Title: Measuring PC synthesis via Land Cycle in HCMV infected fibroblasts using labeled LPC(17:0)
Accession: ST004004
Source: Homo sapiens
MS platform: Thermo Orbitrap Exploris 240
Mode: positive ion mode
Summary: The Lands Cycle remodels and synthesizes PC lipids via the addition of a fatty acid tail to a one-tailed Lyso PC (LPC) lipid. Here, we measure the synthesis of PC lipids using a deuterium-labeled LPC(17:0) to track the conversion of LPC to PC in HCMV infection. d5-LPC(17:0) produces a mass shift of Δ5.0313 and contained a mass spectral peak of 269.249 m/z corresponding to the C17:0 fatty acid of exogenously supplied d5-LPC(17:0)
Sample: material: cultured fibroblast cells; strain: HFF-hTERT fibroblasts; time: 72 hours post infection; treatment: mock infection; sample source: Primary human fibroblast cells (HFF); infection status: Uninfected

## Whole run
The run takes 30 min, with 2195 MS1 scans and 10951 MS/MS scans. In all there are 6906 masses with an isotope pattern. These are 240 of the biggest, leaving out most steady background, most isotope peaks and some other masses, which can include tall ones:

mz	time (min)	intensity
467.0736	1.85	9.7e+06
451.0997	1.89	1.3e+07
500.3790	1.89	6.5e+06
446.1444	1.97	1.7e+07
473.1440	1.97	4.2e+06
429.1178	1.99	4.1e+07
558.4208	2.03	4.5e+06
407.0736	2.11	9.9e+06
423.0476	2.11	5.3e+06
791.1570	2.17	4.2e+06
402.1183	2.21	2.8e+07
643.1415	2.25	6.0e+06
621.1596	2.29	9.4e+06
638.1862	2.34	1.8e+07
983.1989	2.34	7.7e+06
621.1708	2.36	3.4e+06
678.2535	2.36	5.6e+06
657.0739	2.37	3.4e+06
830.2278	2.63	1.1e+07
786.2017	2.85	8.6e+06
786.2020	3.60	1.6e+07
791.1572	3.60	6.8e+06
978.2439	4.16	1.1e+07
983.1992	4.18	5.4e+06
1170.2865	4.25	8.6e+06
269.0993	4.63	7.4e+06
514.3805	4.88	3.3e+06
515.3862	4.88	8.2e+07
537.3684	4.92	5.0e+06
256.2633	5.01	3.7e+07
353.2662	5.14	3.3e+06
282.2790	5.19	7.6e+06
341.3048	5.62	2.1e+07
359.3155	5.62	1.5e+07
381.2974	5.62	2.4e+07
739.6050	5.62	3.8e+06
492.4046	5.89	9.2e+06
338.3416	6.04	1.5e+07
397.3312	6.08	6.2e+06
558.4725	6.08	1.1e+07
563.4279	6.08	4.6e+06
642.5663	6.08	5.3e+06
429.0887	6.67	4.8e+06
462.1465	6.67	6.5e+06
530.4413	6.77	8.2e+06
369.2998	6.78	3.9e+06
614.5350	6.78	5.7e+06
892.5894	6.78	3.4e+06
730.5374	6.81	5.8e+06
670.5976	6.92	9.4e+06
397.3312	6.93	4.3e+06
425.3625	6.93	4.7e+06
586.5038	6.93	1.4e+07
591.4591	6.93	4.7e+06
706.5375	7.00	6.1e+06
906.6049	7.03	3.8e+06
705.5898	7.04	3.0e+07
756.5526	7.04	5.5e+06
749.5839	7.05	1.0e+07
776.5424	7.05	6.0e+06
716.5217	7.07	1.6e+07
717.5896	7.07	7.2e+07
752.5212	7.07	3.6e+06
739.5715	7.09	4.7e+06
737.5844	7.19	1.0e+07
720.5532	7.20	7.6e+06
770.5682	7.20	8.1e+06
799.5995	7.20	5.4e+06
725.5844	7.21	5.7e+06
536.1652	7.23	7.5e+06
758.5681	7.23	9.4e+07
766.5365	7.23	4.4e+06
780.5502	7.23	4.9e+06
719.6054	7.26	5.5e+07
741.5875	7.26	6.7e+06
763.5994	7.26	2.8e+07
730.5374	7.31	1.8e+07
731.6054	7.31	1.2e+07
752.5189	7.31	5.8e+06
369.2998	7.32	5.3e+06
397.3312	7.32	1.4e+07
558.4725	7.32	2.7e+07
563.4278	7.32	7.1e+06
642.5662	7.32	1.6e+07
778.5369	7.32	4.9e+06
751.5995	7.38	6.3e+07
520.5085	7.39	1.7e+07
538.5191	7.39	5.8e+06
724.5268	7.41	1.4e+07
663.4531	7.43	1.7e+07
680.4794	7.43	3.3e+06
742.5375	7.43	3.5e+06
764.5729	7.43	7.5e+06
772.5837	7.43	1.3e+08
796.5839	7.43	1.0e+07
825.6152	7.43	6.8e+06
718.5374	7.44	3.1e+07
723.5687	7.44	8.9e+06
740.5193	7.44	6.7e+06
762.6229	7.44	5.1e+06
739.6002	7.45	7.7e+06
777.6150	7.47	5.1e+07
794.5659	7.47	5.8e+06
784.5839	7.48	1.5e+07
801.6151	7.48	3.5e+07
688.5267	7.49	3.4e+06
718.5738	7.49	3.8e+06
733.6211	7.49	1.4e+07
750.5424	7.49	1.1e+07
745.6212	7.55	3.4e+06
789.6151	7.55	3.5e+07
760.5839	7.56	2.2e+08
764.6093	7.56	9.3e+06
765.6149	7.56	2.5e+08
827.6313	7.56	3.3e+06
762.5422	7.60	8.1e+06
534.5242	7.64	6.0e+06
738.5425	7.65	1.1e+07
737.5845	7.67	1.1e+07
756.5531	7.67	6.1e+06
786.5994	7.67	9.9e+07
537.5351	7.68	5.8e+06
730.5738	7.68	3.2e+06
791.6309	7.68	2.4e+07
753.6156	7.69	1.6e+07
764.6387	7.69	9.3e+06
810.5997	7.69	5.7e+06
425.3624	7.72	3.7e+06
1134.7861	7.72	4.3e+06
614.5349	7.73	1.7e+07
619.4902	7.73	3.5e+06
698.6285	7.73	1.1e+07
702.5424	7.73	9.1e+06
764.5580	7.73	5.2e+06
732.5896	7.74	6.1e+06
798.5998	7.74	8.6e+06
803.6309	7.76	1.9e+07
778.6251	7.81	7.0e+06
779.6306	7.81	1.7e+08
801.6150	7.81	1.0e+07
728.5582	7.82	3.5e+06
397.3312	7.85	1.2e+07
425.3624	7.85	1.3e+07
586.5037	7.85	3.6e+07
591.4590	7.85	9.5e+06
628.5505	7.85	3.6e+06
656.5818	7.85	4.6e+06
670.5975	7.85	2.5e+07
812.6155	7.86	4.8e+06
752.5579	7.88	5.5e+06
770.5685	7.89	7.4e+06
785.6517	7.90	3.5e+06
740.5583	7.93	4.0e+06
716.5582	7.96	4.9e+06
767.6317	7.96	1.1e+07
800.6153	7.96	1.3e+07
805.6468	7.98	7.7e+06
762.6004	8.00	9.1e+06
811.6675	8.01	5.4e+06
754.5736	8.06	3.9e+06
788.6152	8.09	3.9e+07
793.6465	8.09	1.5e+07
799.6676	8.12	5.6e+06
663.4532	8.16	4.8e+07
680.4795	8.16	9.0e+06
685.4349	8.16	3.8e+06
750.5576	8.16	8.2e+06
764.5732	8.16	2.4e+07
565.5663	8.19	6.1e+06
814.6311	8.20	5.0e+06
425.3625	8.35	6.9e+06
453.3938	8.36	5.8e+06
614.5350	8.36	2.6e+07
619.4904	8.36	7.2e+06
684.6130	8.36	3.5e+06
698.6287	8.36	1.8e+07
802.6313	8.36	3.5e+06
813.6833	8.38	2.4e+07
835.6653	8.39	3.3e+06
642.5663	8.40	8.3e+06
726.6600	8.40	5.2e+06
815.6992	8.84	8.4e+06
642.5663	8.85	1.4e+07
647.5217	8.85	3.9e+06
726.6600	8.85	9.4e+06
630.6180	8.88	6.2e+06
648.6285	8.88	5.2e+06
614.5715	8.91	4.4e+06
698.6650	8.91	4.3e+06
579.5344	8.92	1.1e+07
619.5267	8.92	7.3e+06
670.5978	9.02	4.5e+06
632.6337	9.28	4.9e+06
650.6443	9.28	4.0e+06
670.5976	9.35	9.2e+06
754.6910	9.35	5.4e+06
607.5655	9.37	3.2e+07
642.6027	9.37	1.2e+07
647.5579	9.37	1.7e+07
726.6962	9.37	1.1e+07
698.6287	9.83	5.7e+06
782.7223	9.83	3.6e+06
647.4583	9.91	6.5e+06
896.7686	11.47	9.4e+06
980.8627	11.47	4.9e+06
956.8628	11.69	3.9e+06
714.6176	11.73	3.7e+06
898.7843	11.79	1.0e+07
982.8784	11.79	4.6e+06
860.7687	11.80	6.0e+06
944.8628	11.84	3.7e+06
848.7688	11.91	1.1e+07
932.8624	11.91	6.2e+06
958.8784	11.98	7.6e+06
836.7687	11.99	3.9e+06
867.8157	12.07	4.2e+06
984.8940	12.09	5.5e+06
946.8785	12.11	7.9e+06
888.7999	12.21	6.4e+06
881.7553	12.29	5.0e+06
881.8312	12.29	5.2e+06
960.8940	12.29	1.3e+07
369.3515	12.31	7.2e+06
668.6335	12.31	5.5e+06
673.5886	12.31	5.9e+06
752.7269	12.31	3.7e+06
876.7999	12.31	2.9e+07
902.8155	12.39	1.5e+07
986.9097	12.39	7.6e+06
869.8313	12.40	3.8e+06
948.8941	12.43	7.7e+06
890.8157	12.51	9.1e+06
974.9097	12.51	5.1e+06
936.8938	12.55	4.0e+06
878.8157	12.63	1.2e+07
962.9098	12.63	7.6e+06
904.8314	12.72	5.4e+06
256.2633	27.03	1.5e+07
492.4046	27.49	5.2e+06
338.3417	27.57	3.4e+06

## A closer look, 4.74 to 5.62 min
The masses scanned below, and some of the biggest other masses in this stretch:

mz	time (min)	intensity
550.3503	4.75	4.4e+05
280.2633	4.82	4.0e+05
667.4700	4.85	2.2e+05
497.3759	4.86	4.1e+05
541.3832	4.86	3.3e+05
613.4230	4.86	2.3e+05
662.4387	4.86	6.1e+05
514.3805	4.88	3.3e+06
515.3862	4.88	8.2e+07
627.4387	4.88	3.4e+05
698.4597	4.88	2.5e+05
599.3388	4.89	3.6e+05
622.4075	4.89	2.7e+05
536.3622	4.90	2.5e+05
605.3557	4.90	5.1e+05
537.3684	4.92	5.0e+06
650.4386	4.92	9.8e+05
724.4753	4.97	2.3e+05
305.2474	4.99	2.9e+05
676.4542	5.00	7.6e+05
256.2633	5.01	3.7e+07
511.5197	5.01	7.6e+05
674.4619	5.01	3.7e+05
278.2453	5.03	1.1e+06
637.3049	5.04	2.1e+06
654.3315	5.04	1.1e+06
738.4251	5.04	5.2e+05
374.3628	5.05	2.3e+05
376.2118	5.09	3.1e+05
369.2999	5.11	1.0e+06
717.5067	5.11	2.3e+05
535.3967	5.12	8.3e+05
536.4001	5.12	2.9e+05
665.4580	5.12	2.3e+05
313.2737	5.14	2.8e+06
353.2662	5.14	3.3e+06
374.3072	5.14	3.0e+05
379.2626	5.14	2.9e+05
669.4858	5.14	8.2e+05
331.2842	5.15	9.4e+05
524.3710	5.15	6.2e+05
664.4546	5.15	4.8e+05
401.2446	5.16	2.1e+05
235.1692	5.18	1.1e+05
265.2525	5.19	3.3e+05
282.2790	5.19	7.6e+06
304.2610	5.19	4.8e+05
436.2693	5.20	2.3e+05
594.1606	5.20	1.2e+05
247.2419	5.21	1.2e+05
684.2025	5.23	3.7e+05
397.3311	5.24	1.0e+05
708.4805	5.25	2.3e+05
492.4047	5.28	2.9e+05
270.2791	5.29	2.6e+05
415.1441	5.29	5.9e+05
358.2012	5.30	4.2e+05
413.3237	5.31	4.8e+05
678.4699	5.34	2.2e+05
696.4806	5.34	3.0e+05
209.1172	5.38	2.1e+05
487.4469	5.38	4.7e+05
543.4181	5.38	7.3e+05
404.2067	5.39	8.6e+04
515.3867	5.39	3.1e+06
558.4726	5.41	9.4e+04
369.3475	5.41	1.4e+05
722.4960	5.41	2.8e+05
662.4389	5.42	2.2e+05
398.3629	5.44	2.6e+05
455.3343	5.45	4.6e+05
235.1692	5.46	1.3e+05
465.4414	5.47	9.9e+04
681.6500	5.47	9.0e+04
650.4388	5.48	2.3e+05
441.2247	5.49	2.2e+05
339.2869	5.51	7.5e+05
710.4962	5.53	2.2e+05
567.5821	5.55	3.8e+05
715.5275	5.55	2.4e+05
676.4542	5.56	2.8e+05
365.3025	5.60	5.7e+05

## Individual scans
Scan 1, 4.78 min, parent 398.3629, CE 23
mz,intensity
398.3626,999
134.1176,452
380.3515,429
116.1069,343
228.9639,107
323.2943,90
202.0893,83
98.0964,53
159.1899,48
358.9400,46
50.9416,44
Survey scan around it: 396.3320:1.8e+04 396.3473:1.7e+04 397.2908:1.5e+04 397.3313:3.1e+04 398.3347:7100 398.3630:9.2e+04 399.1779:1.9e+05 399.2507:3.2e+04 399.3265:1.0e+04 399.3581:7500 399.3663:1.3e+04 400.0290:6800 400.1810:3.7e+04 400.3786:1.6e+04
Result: Tentatively the lipid FA 18:1 amide of diisopropanolamine (C24H47NO3, [M+H]+).
Peaks:
98.0964 C6H12N+
116.1069 C6H14NO+
134.1176 C6H16NO2+
323.2943 C21H39O2+
380.3515 C24H46NO2+
398.3626 C24H48NO3+ (precursor)

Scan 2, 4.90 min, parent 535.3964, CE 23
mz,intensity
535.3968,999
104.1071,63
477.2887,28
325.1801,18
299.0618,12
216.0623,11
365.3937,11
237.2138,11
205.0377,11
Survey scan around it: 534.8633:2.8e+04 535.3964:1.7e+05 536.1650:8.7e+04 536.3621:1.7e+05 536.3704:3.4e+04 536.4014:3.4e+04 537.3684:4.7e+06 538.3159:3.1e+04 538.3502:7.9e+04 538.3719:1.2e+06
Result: Ion formula probably C30H56NaO6+. A better scan would help confirm this.

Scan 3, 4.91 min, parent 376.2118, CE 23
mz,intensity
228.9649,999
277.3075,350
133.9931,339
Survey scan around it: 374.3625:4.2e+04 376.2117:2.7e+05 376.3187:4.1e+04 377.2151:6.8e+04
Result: Ion formula probably C21H30NO5+. A better scan would help confirm this.

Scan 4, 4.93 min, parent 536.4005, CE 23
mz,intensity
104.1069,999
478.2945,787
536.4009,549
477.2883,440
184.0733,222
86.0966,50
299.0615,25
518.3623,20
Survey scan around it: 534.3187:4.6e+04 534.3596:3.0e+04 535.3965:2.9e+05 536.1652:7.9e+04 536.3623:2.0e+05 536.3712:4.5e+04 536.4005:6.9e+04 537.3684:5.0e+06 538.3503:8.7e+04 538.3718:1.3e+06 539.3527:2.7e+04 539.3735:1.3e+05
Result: Ion formula probably C30H56NaO6+. What was isolated is the M+1 isotope of that ion. The spectrum may be mixed.

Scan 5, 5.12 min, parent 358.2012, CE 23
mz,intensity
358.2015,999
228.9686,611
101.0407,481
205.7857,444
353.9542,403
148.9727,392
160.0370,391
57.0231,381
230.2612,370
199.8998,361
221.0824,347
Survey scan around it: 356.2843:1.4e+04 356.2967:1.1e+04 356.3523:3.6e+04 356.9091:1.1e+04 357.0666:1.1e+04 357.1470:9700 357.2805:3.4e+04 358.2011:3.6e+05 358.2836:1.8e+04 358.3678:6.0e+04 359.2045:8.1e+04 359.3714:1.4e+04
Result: Composition C21H28NO4+; not identified further. A better scan would help confirm this.

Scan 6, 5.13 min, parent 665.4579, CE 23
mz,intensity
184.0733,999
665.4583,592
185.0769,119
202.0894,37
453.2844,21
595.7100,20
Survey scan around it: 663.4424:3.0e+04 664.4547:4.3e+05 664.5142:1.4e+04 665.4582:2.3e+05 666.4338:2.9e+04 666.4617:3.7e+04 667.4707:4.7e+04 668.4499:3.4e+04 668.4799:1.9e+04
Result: Probably PS O-28:1, C34H66NO9P, as [M+H]+. What was isolated is the M+1 isotope of that ion.

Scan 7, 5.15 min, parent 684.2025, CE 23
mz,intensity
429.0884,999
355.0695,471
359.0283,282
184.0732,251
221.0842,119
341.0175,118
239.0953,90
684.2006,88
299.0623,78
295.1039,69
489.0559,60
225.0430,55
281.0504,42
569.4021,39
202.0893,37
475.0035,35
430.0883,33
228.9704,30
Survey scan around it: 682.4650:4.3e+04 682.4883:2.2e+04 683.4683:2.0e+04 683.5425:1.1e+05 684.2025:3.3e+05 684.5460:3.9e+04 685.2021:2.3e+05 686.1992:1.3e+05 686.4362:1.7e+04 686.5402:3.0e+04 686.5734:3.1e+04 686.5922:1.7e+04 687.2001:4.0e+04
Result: Reads as siloxane background ion.

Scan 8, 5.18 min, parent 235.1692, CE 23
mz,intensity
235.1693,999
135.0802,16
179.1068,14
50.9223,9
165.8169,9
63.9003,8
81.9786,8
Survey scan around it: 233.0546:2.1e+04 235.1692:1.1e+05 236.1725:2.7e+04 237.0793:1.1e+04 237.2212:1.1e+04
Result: Ion formula probably C15H23O2+.

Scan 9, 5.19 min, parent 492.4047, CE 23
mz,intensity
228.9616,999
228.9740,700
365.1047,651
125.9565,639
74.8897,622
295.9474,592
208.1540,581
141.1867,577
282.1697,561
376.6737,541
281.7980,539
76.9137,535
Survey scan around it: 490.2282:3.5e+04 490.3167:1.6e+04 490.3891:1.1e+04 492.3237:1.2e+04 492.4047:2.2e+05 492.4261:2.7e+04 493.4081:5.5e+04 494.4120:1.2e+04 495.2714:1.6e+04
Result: Ion formula probably C30H54NO4+. A better scan would help confirm this. Some main peaks are unassigned, so the spectrum may be mixed.

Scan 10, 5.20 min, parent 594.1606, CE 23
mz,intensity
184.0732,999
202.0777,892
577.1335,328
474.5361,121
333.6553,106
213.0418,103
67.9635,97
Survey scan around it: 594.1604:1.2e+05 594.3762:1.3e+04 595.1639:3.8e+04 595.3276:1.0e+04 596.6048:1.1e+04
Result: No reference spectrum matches. Ranked ion formulas (unconfirmed): C30H28NO12+ 0.77. If right, neutral C30H24O12, [M+NH4]+. Losses from the precursor: NH3 to 577.1335.

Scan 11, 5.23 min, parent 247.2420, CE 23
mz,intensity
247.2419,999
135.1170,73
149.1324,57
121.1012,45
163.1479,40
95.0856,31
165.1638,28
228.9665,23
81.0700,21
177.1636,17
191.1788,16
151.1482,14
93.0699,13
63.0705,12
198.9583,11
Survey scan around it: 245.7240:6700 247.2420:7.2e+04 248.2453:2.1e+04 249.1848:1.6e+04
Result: Composition C18H31+; not identified further.
Peaks:
81.0700 C6H9+
93.0699 C7H9+
95.0856 C7H11+
121.1012 C9H13+
135.1170 C10H15+
149.1324 C11H17+
151.1482 C11H19+
163.1479 C12H19+
165.1638 C12H21+
177.1636 C13H21+
191.1788 C14H23+
247.2419 C18H31+ (precursor)

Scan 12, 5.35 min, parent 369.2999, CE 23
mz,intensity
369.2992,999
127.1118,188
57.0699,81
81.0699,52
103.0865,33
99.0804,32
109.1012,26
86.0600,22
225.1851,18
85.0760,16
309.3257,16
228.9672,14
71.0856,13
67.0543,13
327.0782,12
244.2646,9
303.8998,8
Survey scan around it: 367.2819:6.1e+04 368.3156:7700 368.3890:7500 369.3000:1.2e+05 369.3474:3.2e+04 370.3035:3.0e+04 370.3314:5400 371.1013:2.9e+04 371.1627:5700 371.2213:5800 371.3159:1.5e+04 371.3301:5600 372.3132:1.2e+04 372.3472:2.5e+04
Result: Ion formula probably C22H41O4+.
Peaks:
57.0699 C4H9+
67.0543 C5H7+
71.0856 C5H11+
81.0699 C6H9+
99.0804 C6H11O+
109.1012 C8H13+
127.1118 C8H15O+
225.1851 C14H25O2+
369.2992 C22H41O4+ (precursor)

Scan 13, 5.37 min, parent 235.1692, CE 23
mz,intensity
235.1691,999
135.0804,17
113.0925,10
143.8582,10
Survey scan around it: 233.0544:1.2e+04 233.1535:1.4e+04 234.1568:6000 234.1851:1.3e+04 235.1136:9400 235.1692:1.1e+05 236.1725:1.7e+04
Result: Composition C15H23O2+; not identified further.

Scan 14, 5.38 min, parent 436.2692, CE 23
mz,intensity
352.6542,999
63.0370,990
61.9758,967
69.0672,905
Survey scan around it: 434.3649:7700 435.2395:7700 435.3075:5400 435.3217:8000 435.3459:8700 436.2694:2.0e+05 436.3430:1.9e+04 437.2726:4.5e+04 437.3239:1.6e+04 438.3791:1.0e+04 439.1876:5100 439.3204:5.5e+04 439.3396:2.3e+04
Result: Ion formula probably C24H38NO6+. A better scan would help confirm this. Some main peaks are unassigned, so the spectrum may be mixed.

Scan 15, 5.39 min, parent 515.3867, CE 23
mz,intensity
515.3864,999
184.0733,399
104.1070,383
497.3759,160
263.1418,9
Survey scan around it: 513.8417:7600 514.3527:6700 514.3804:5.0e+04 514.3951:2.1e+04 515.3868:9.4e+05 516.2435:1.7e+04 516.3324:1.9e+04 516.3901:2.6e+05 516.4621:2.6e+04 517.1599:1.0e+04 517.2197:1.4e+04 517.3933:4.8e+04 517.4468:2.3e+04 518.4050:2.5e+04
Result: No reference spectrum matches. Ranked ion formulas (unconfirmed): C28H55N2O4S+ 0.64. If right, neutral C28H54N2O4S, [M+H]+. If C28H55N2O4S+: peaks explained: 497.3759 C28H53N2O3S+, 104.1070 C5H14NO+. Losses from the precursor: H2O to 497.3759.

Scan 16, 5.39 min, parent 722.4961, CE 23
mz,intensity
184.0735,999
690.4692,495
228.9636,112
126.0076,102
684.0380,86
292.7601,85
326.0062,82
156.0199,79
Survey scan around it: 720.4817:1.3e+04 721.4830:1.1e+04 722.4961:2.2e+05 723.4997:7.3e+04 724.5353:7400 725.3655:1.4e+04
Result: Composition C37H73NO10P+; not identified further. Likely class: Glycerophospholipids.
Peaks:
184.0735 C5H15NO4P+
690.4692 C36H69NO9P+

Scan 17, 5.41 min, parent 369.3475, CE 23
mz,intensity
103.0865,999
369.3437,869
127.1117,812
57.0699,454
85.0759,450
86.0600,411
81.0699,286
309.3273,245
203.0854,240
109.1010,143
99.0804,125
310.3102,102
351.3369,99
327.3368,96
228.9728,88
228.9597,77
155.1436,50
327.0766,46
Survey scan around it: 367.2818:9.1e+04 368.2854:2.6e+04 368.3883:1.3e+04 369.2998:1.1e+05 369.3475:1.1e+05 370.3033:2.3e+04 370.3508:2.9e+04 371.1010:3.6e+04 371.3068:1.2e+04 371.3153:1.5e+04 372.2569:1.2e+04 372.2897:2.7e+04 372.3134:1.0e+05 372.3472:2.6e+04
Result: Likely formula C22H44N2O2 ([M+H]+, ion C22H45N2O2+).
Peaks:
57.0699 C4H9+
81.0699 C6H9+
85.0759 C4H9N2+
86.0600 C4H8NO+
99.0804 C6H11O+
103.0865 C4H11N2O+
109.1010 C8H13+
127.1117 C8H15O+
155.1436 C10H19O+
310.3102 C20H40NO+
327.3368 C20H43N2O+
351.3369 C22H43N2O+
369.3437 C22H45N2O2+ (precursor)
Candidates for C22H44N2O2 [M+H]+, with the chance of each:
CCCCCCCCCCCCCCCCCC(=O)NCCNC(C)=O (in silico) (19%)
other (81%)

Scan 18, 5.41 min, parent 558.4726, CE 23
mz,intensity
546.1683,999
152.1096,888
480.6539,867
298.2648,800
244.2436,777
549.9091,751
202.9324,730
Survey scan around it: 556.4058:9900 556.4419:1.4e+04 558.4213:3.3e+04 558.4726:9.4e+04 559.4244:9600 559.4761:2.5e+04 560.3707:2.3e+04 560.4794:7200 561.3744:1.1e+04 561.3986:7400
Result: Composition C32H64NO6+; not identified further. A better scan would help confirm this. Some main peaks are unassigned, so the spectrum may be mixed.

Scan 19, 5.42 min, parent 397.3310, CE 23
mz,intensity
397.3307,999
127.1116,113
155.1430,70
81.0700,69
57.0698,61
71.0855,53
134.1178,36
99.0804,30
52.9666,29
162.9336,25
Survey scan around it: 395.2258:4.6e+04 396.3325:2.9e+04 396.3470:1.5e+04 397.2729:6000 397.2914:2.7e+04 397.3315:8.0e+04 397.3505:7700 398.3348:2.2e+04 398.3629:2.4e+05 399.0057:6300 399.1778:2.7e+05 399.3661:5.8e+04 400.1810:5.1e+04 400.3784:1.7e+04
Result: Composition C24H45O4+; not identified further.
Peaks:
57.0698 C4H9+
71.0855 C5H11+
81.0700 C6H9+
99.0804 C6H11O+
127.1116 C8H15O+
155.1430 C10H19O+
397.3307 C24H45O4+ (precursor)
Candidates for C24H46O5 [M+H-H2O]+, with the chance of each:
[2-(hydroxymethyl)-2-(octanoyloxymethyl)butyl] decanoate, CCCCCCCCCC(=O)OCC(CC)(CO)COC(=O)CCCCCCC (18%)
other (82%)

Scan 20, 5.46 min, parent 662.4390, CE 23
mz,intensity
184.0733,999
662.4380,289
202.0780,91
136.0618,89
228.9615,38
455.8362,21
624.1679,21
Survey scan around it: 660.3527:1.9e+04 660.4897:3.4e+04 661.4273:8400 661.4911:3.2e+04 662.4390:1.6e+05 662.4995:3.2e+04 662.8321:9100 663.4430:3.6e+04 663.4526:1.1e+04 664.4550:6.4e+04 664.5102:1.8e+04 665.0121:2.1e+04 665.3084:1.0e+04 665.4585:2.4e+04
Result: Likely formula C34H66NO10P ([M+H-H2O]+, ion C34H65NO9P+). A better scan would help confirm this.
Peaks:
184.0733 C5H15NO4P+
662.4380 C34H65NO9P+ (precursor)

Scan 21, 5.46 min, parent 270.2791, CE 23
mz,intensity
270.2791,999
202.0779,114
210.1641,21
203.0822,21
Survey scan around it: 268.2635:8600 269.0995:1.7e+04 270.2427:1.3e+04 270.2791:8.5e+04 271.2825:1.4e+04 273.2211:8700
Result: Ion formula probably C17H36NO+.

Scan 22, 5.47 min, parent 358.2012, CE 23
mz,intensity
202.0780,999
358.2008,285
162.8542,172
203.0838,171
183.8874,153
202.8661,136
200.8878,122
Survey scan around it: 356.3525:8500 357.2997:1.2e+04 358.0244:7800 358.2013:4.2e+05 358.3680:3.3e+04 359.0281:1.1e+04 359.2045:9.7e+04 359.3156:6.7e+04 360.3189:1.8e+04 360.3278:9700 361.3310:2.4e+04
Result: Composition C21H28NO4+; not identified further. A better scan would help confirm this.

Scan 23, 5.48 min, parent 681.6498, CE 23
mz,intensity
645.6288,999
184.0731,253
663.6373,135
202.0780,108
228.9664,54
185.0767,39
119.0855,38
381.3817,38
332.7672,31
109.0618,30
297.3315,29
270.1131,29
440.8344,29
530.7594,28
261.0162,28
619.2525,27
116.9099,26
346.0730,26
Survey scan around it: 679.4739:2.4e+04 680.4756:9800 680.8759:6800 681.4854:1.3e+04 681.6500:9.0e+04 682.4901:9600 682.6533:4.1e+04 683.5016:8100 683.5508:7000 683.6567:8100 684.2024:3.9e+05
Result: Composition C42H85N2O4+; not identified further.
Peaks:
645.6288 C42H81N2O2+
Candidates for C42H84N2O4 [M+H]+, with the chance of each:
CCCCCCC(O)CCCCCCCCCCC(=O)NCCCCCCNC(=O)CCCCCCCCCCC(O)CCCCCC (18%)
other (82%)

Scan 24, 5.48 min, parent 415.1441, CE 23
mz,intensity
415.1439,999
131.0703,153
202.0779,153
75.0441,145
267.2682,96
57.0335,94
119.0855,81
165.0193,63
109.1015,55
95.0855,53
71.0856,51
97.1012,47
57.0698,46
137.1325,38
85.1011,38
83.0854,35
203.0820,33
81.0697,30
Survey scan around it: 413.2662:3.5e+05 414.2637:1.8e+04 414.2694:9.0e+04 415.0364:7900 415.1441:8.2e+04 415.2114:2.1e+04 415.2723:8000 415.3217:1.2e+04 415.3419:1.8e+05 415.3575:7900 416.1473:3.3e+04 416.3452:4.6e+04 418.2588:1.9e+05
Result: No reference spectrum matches. No confident formula. The spectrum may be mixed.

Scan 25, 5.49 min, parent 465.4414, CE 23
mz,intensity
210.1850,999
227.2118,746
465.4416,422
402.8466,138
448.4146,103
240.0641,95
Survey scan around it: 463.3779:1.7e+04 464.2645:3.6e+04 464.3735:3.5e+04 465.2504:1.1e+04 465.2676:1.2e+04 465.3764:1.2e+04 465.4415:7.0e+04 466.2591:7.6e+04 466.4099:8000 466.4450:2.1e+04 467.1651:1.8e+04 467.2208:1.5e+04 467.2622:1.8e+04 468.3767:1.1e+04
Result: Ion formula probably C29H57N2O2+.
Peaks:
210.1850 C13H24NO+
227.2118 C13H27N2O+
448.4146 C29H54NO2+
465.4416 C29H57N2O2+ (precursor)

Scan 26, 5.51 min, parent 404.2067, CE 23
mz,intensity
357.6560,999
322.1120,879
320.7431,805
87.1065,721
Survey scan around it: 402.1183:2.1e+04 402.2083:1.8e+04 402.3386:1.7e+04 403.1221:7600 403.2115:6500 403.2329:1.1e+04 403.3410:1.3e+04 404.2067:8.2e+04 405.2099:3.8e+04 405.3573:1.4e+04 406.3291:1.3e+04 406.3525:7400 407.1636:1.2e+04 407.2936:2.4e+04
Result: Ion formula probably C22H30NO6+. Some main peaks are unassigned, so the spectrum may be mixed.

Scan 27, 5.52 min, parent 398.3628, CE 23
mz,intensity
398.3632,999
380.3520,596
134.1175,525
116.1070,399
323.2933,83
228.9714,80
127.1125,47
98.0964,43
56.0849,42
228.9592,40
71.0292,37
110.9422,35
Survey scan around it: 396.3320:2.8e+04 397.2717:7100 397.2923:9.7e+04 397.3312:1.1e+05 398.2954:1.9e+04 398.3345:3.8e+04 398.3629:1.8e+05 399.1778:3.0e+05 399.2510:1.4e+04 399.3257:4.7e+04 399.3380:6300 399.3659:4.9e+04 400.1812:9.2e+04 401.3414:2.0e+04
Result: Tentatively the lipid FA 18:1 amide of diisopropanolamine (C24H47NO3, [M+H]+).
Peaks:
98.0964 C6H12N+
116.1070 C6H14NO+
127.1125 C8H15O+
134.1175 C6H16NO2+
323.2933 C21H39O2+
380.3520 C24H46NO2+
398.3632 C24H48NO3+ (precursor)

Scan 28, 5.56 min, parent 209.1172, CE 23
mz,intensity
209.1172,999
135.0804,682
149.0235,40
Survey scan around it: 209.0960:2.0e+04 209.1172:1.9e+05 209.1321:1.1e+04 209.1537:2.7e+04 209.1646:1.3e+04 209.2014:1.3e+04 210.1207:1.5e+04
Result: Ion formula probably C12H17O3+.
Peaks:
135.0804 C9H11O+
209.1172 C12H17O3+ (precursor)

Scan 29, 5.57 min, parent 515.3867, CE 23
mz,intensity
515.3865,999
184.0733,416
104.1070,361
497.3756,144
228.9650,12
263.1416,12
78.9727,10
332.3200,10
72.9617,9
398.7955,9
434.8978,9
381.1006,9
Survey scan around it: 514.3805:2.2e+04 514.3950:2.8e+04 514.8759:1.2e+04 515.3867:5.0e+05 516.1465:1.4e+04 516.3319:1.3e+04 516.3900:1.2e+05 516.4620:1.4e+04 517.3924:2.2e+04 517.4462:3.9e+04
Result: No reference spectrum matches. No confident formula. Losses from the precursor: H2O to 497.3756.

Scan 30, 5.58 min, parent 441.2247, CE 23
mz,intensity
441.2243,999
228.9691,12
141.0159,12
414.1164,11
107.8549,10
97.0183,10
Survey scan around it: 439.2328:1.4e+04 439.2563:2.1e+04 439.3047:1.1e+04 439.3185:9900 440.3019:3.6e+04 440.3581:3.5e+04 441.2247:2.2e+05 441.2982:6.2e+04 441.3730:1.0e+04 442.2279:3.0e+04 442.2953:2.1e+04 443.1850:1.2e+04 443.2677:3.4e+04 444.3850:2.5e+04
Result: Ion formula probably C24H34NaO6+. A better scan would help confirm this.

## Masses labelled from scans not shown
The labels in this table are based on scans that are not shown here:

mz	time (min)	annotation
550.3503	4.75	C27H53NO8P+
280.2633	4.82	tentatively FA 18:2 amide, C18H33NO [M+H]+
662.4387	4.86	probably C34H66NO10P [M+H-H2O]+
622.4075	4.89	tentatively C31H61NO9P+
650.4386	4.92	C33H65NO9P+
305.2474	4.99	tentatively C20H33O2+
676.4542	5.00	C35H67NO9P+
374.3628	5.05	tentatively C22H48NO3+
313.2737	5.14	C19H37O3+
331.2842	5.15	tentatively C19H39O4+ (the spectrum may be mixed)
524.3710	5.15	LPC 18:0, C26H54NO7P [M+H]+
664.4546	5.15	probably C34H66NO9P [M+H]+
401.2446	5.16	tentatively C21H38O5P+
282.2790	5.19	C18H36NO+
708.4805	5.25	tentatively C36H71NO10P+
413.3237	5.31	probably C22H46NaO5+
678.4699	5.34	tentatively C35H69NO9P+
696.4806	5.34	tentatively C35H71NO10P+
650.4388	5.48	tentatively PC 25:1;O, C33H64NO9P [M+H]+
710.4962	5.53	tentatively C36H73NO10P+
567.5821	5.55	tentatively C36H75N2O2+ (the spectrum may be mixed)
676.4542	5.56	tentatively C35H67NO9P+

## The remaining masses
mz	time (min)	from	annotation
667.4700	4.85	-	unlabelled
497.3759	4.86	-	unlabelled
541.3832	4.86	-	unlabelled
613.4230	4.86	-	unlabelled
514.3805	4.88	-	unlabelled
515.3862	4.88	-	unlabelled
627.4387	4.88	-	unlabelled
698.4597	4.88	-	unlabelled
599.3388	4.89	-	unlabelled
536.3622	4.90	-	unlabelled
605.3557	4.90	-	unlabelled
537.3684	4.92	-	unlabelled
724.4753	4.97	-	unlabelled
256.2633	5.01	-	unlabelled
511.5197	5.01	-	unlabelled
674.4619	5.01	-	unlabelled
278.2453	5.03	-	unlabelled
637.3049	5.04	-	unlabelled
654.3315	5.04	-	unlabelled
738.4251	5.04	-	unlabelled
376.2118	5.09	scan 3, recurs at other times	tentatively C21H30NO5+ (perhaps background, or a peak's tail)
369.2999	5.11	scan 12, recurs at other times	tentatively C22H41O4+ (perhaps background, or a peak's tail)
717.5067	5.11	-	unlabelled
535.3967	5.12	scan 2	tentatively C30H56NaO6+
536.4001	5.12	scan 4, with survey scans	probably an isotope peak of 535.3967
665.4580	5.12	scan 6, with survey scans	probably an isotope peak of 664.4546
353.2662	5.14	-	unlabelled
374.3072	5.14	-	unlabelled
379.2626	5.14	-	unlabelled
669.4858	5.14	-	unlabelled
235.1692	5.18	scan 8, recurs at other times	tentatively C15H23O2+ (perhaps background, or a peak's tail)
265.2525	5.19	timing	probably [M+H-NH3]+ of the molecule that gives 282.2790 (C18H35NO)
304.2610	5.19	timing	probably [M+Na]+ of the molecule that gives 282.2790 (C18H35NO)
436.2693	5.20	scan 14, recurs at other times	tentatively C24H38NO6+ (the spectrum may be mixed) (perhaps background, or a peak's tail)
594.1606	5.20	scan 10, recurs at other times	unlabelled (perhaps background, or a peak's tail)
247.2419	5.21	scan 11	C18H31+
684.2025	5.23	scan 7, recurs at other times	probably a siloxane background ion (perhaps background, or a peak's tail)
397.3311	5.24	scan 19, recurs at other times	C24H45O4+ (perhaps background, or a peak's tail)
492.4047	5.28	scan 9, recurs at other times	tentatively C30H54NO4+ (the spectrum may be mixed) (perhaps background, or a peak's tail)
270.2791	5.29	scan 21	tentatively C17H36NO+
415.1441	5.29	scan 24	unlabelled
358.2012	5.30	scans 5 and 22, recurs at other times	probably C21H28NO4+ (perhaps background, or a peak's tail)
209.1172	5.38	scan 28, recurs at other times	tentatively C12H17O3+ (perhaps background, or a peak's tail)
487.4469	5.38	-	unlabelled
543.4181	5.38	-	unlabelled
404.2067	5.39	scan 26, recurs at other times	tentatively C22H30NO6+ (the spectrum may be mixed) (perhaps background, or a peak's tail)
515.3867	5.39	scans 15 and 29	unlabelled
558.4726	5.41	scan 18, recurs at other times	probably C32H64NO6+ (the spectrum may be mixed) (perhaps background, or a peak's tail)
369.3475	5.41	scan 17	probably C22H44N2O2 [M+H]+
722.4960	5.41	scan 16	C37H73NO10P+
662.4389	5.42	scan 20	probably C34H66NO10P [M+H-H2O]+
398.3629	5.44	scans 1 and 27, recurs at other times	tentatively FA 18:1 amide of diisopropanolamine, C24H47NO3 [M+H]+, usually a lab contaminant (perhaps background, or a peak's tail)
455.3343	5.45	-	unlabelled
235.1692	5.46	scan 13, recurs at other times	probably C15H23O2+ (perhaps background, or a peak's tail)
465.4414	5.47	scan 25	tentatively C29H57N2O2+
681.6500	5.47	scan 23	C42H85N2O4+
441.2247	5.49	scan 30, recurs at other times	tentatively C24H34NaO6+ (perhaps background, or a peak's tail)
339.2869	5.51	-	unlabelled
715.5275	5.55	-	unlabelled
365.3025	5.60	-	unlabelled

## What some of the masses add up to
- At 5.19 min, 3 masses probably come from one molecule, C18H35NO: 282.2790 [M+H]+, 304.2610 [M+Na]+ and 265.2525 [M+H-NH3]+.